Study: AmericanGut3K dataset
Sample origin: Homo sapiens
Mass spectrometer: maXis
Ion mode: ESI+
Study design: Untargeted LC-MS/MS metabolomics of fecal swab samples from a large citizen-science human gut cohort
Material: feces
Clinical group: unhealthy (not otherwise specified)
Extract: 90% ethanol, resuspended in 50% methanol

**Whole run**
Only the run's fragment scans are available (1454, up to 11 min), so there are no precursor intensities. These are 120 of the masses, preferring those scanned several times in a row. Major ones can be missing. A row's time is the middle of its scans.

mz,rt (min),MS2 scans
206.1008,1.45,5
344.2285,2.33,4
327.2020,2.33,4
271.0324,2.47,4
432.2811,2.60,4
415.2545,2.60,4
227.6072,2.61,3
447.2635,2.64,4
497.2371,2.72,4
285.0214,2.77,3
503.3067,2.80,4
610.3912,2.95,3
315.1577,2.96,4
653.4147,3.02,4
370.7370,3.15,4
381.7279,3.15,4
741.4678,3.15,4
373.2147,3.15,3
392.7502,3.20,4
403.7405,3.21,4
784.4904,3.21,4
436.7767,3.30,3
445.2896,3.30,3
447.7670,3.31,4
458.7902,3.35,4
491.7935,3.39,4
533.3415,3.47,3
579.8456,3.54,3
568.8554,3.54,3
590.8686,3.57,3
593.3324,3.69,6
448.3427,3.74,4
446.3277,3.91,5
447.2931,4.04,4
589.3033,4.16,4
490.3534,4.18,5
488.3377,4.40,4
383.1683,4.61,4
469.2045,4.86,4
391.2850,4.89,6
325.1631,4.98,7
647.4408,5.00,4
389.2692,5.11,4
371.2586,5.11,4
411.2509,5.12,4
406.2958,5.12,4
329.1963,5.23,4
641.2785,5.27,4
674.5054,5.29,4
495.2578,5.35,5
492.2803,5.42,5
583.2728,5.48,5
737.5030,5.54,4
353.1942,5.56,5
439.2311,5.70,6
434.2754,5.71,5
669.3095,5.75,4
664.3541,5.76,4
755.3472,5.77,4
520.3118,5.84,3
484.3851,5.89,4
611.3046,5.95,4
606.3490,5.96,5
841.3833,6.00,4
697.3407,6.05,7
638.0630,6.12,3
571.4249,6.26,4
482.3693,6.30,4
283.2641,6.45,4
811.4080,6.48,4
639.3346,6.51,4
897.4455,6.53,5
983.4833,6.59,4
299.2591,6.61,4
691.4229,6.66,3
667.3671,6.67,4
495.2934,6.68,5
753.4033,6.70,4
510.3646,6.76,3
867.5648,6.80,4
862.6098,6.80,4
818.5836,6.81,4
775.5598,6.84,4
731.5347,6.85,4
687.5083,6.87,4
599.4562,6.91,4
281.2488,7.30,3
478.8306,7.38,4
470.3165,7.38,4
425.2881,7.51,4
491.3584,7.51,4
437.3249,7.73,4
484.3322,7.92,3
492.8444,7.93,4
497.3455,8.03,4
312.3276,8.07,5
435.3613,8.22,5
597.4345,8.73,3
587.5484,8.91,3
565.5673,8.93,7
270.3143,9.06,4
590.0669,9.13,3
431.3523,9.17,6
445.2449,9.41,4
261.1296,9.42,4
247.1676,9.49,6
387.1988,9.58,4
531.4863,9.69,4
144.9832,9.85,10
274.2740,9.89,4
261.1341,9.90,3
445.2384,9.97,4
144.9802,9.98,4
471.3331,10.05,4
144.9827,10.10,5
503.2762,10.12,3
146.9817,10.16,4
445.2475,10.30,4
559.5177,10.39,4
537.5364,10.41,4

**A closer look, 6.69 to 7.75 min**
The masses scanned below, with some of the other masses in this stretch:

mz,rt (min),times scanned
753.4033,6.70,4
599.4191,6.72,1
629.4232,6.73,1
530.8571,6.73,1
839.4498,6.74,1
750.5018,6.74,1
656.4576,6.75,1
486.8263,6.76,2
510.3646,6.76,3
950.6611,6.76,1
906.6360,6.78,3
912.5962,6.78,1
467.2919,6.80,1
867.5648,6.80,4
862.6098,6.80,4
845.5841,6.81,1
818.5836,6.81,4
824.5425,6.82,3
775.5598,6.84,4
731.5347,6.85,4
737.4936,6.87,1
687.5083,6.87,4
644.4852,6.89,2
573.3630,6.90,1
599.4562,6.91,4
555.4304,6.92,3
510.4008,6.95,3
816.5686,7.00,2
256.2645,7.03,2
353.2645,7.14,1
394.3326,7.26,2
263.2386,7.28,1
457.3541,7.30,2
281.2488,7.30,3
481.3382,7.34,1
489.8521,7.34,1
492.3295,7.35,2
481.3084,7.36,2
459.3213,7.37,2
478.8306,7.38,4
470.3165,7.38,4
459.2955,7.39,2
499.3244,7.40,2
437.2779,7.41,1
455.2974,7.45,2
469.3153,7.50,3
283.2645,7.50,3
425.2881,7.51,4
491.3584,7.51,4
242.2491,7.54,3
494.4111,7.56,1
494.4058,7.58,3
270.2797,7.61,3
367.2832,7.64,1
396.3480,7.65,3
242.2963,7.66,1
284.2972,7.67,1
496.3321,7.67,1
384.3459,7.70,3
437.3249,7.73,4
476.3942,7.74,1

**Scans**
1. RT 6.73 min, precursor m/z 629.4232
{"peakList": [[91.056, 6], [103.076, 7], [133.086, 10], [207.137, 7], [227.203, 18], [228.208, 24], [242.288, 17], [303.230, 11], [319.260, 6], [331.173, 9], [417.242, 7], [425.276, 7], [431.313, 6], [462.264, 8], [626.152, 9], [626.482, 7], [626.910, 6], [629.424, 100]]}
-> Ion formula probably C34H61O10+. This scan alone may not settle the call.

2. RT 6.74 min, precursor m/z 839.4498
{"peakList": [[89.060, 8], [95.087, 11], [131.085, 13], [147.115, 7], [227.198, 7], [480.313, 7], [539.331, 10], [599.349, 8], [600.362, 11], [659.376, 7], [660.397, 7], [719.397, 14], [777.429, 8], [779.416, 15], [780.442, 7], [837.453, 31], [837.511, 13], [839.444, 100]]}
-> Small ions: 131.085 C10H11+, 89.060 C4H9O2+. Possible markers: 89.060 (polyethylene glycol unit).

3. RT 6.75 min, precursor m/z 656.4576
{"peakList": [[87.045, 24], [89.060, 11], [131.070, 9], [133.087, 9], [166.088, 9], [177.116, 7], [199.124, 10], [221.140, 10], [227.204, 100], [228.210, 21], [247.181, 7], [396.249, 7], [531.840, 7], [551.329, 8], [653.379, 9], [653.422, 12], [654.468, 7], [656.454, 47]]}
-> Ion formula probably C32H66NO12+. Much of the strong signal is not assigned to this ion.

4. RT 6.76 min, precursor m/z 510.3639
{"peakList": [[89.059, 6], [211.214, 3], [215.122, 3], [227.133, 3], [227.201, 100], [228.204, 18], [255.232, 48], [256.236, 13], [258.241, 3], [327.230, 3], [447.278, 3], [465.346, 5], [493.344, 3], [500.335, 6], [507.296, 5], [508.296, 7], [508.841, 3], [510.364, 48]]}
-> Ion formula probably C25H52NO9+. (p = 0.66).
Ranked candidates for C25H48O9 [M+NH4]+: CCCCCCCCCCCC(=O)OCCOCCOCCOCCOCCOCC(=O)OC, p=42% | CCCCCCCCCCCC(=O)OCCOCCOCCOCCOCCOCCC(=O)O, p=12% | something else, p=46%
Fragment ions: 89.059 = C4H9O2+ | 227.201 = C14H27O2+ | 255.232 = C16H31O2+ | 510.364 = precursor

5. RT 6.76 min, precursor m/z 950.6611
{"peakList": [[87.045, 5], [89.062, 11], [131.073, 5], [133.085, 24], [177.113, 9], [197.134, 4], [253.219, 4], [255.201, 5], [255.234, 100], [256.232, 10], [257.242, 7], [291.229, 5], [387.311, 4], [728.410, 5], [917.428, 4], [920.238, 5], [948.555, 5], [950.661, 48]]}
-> Composition C46H96NO18+; not identified further. This scan alone may not settle the call.

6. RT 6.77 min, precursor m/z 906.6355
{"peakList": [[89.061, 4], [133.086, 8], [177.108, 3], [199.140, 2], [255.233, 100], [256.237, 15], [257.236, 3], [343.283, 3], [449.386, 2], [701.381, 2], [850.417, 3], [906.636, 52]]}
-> Ion formula probably C62H84NO4+. Another ion of the same compound would help confirm this.

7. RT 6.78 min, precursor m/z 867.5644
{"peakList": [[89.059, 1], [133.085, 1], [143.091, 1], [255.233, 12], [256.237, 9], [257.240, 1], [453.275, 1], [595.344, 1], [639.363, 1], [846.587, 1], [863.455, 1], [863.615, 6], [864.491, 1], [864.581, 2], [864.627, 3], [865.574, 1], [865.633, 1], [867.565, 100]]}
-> Ion formula probably C42H84NaO16+. Another ion of the same compound would help confirm this.

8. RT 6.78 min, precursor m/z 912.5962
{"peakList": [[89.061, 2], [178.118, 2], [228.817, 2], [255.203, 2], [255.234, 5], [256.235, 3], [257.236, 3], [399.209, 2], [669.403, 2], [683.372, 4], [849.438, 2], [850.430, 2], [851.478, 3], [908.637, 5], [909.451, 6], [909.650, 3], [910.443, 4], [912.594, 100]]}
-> Ion formula probably C49H87NO12P+. This scan alone may not settle the call.

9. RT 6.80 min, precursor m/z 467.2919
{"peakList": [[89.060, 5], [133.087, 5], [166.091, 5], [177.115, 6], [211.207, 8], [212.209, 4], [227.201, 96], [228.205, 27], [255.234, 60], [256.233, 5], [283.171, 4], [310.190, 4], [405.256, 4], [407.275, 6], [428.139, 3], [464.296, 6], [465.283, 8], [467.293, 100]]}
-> Tentatively Menaquinone-4, CC(C)=CCCC(C)=CCCC(C)=CCCC(C)=CCC1=C(C)C(=O)c2ccccc2C1=O (C31H40O2, [M+Na]+). This scan alone may not settle the call. (p = 0.53).
Ranked candidates for C31H40O2 [M+Na]+: Menaquinone-4, CC(C)=CCCC(C)=CCCC(C)=CCCC(C)=CCC1=C(C)C(=O)c2ccccc2C1=O, p=53% | something else, p=47%
Fragment ions: 227.201 = C14H27O2+ | 407.275 = C31H35+ | 467.293 = precursor

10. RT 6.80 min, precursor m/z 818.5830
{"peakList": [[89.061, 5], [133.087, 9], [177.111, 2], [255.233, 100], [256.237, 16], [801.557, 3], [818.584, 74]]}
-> Ion formula probably C40H84NO15+. This scan alone may not settle the call.

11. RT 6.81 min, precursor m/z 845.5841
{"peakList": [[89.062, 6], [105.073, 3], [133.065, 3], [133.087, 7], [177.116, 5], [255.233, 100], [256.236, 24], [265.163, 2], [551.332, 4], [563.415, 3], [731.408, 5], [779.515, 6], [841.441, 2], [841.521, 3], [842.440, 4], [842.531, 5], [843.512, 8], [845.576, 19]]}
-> Ion formula probably C42H85O16+. Another ion of the same compound would help confirm this.

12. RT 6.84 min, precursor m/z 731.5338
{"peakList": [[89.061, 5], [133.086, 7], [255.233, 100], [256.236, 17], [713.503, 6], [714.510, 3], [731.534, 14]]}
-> Ion formula probably C37H77O13+. The selected precursor is its M+2 isotope peak. (p = 0.71)

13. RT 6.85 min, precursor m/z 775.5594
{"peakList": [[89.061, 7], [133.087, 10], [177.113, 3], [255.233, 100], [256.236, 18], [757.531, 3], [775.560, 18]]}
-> Ion formula probably C39H81O14+. The selected precursor is its M+2 isotope peak.

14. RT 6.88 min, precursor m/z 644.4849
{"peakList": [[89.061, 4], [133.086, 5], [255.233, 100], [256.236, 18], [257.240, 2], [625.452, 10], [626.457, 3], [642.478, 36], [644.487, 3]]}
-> Ion formula probably C34H71KNO7+. Another ion of the same compound would help confirm this. (p = 0.75).
Fragment ions: 255.233 = C16H31O2+ | 644.487 = precursor

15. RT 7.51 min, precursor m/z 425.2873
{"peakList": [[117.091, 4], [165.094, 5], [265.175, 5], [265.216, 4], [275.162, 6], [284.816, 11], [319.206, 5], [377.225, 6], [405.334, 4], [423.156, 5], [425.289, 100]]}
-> Ion formula probably C24H41O6+. This scan alone may not settle the call.

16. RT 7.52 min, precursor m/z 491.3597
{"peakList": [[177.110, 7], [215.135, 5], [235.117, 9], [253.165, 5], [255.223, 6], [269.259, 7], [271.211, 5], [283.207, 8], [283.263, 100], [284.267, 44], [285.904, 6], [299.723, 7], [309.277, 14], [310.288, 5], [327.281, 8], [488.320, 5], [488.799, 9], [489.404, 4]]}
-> [M+H]+ of C26H50O8; a weak lead is CCCCCCCCCCCCCCCC(=O)OCCOCCOCCOCCOCC(=O)O or something close to it. This scan alone may not settle the call. (p = 0.67).
Fragment ions: 235.117 = C10H19O6+ | 253.165 = C11H25O6+ | 283.263 = C18H35O2+ | 309.277 = C20H37O2+

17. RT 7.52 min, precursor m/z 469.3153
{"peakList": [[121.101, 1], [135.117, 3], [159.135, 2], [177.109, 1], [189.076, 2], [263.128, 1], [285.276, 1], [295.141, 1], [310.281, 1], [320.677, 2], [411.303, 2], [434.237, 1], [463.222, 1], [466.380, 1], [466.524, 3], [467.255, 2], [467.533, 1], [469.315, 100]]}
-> Ion formula probably C26H45O7+.

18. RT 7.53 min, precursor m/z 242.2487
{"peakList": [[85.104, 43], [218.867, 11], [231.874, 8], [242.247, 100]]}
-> Ion formula probably C15H32NO+.

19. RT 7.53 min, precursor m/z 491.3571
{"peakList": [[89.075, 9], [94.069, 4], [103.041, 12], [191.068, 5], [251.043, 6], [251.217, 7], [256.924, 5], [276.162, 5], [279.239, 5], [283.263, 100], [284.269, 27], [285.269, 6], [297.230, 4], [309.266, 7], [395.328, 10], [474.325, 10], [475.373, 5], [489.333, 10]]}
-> [M+H]+ of C26H50O8; a weak lead is CCCCCCCCCCCCCCCC(=O)OCCOCCOCCOCCOCC(=O)O or something close to it. This scan alone may not settle the call. (p = 0.67).
Fragment ions: 283.263 = C18H35O2+

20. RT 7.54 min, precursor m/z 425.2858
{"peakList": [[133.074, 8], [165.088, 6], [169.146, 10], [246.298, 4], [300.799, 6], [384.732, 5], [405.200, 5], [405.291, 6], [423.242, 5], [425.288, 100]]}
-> Ion formula probably C22H42NaO6+. This scan alone may not settle the call.

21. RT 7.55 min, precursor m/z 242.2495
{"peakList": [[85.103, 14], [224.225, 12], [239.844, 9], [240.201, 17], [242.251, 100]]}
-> Ion formula probably C15H32NO+. This scan alone may not settle the call.

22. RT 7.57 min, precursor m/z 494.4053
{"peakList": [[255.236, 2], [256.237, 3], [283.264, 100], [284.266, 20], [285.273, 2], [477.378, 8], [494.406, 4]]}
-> Composition C26H56NO7+; not identified further. Much of the strong signal is not assigned to this ion.

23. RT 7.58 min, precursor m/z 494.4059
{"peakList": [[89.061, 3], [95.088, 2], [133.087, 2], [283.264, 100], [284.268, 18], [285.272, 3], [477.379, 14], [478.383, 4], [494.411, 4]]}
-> Composition C26H56NO7+; not identified further. Much of the strong signal is not assigned to this ion.

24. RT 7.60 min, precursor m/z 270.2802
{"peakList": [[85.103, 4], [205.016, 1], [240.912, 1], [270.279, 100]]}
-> Composition C17H36NO+; not identified further. This scan alone may not settle the call.

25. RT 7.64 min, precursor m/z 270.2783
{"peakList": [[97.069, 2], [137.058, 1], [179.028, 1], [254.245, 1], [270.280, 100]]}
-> Ion formula probably C17H36NO+. This scan alone may not settle the call.

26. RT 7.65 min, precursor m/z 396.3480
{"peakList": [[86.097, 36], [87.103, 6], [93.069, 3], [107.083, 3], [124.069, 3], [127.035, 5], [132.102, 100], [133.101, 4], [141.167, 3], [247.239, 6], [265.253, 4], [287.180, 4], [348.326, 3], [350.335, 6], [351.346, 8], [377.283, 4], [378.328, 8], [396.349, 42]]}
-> A weak lead: FA 18:1 amide of leucine, C24H45NO3, [M+H]+. This scan alone may not settle the call. (p = 0.69).
Fragment ions: 86.097 = C5H12N+ | 132.102 = C6H14NO2+ | 396.349 = precursor

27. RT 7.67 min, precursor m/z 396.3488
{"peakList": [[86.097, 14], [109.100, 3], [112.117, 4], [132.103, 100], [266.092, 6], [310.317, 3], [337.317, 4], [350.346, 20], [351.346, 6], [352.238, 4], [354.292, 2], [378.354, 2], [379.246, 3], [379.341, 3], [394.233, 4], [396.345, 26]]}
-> Composition C24H46NO3+; not identified further. This scan alone may not settle the call.

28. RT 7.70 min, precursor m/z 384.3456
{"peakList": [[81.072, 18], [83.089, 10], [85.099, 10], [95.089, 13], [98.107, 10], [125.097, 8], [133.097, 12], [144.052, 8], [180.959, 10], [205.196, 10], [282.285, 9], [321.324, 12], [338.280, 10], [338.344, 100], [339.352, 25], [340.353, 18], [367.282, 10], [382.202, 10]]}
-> Composition C23H46NO3+; not identified further. This scan alone may not settle the call.

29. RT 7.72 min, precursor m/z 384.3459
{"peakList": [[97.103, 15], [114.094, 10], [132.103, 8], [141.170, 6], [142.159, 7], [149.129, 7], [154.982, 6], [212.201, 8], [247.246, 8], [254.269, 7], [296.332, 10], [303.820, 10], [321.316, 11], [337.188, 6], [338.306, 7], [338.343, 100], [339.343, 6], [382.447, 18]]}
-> Likely formula C23H45NO3 ([M+H]+, ion C23H46NO3+). (p = 0.77). Likely class: Carboxylic acids and derivatives.
Fragment ions: 142.159 = C9H20N+ | 212.201 = C13H26NO+ | 296.332 = C20H42N+ | 321.316 = C22H41O+ | 338.306 = C21H40NO2+ | 338.343 = C22H44NO+

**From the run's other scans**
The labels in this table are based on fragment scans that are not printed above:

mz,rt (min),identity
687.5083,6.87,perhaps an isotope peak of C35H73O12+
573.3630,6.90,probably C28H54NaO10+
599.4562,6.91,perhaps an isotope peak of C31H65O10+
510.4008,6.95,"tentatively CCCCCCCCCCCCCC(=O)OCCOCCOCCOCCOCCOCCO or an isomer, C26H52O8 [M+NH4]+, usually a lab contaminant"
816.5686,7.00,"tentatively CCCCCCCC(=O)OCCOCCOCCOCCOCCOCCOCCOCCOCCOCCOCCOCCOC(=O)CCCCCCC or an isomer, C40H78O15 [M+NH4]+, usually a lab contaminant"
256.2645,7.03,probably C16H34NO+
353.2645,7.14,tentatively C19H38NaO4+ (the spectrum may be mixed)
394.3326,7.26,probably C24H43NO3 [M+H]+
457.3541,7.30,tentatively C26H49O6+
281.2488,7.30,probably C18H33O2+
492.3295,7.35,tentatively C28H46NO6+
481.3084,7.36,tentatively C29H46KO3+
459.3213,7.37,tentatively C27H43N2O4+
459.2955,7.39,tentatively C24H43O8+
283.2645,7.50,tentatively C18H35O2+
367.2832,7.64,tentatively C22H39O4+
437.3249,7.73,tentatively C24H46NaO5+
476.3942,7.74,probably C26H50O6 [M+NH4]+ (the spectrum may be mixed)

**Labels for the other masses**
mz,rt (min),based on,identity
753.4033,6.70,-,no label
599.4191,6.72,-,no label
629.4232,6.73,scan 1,tentatively C34H61O10+
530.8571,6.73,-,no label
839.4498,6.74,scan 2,no label
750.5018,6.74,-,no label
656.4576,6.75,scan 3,tentatively C32H66NO12+ (the spectrum may be mixed)
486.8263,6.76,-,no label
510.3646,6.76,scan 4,tentatively C25H52NO9+
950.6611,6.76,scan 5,probably C46H96NO18+
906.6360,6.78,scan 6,tentatively C62H84NO4+
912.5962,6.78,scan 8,tentatively C49H87NO12P+
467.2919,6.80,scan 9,"tentatively Menaquinone-4, C31H40O2 [M+Na]+"
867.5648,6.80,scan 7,tentatively C42H84NaO16+
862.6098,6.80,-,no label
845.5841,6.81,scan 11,tentatively C42H85O16+
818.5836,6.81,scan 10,tentatively C40H84NO15+
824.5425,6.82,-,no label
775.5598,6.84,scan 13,perhaps an isotope peak of C39H81O14+
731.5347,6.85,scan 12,perhaps an isotope peak of C37H77O13+
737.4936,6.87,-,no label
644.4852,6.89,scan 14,tentatively C34H71KNO7+
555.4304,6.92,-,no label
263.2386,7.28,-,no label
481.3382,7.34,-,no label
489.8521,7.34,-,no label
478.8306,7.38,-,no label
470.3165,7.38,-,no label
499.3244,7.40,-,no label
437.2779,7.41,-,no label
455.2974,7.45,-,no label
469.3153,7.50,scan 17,tentatively C26H45O7+
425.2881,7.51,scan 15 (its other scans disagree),tentatively C24H41O6+
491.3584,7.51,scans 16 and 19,"tentatively CCCCCCCCCCCCCCCC(=O)OCCOCCOCCOCCOCC(=O)O or an isomer, C26H50O8 [M+H]+, usually a lab contaminant"
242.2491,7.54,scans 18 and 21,tentatively C15H32NO+
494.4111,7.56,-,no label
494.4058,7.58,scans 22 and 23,probably C26H56NO7+ (the spectrum may be mixed)
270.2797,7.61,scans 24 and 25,probably C17H36NO+
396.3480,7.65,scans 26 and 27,"tentatively FA 18:1 amide of leucine, C24H45NO3 [M+H]+"
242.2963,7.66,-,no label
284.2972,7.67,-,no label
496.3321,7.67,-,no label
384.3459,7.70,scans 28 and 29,probably C23H45NO3 [M+H]+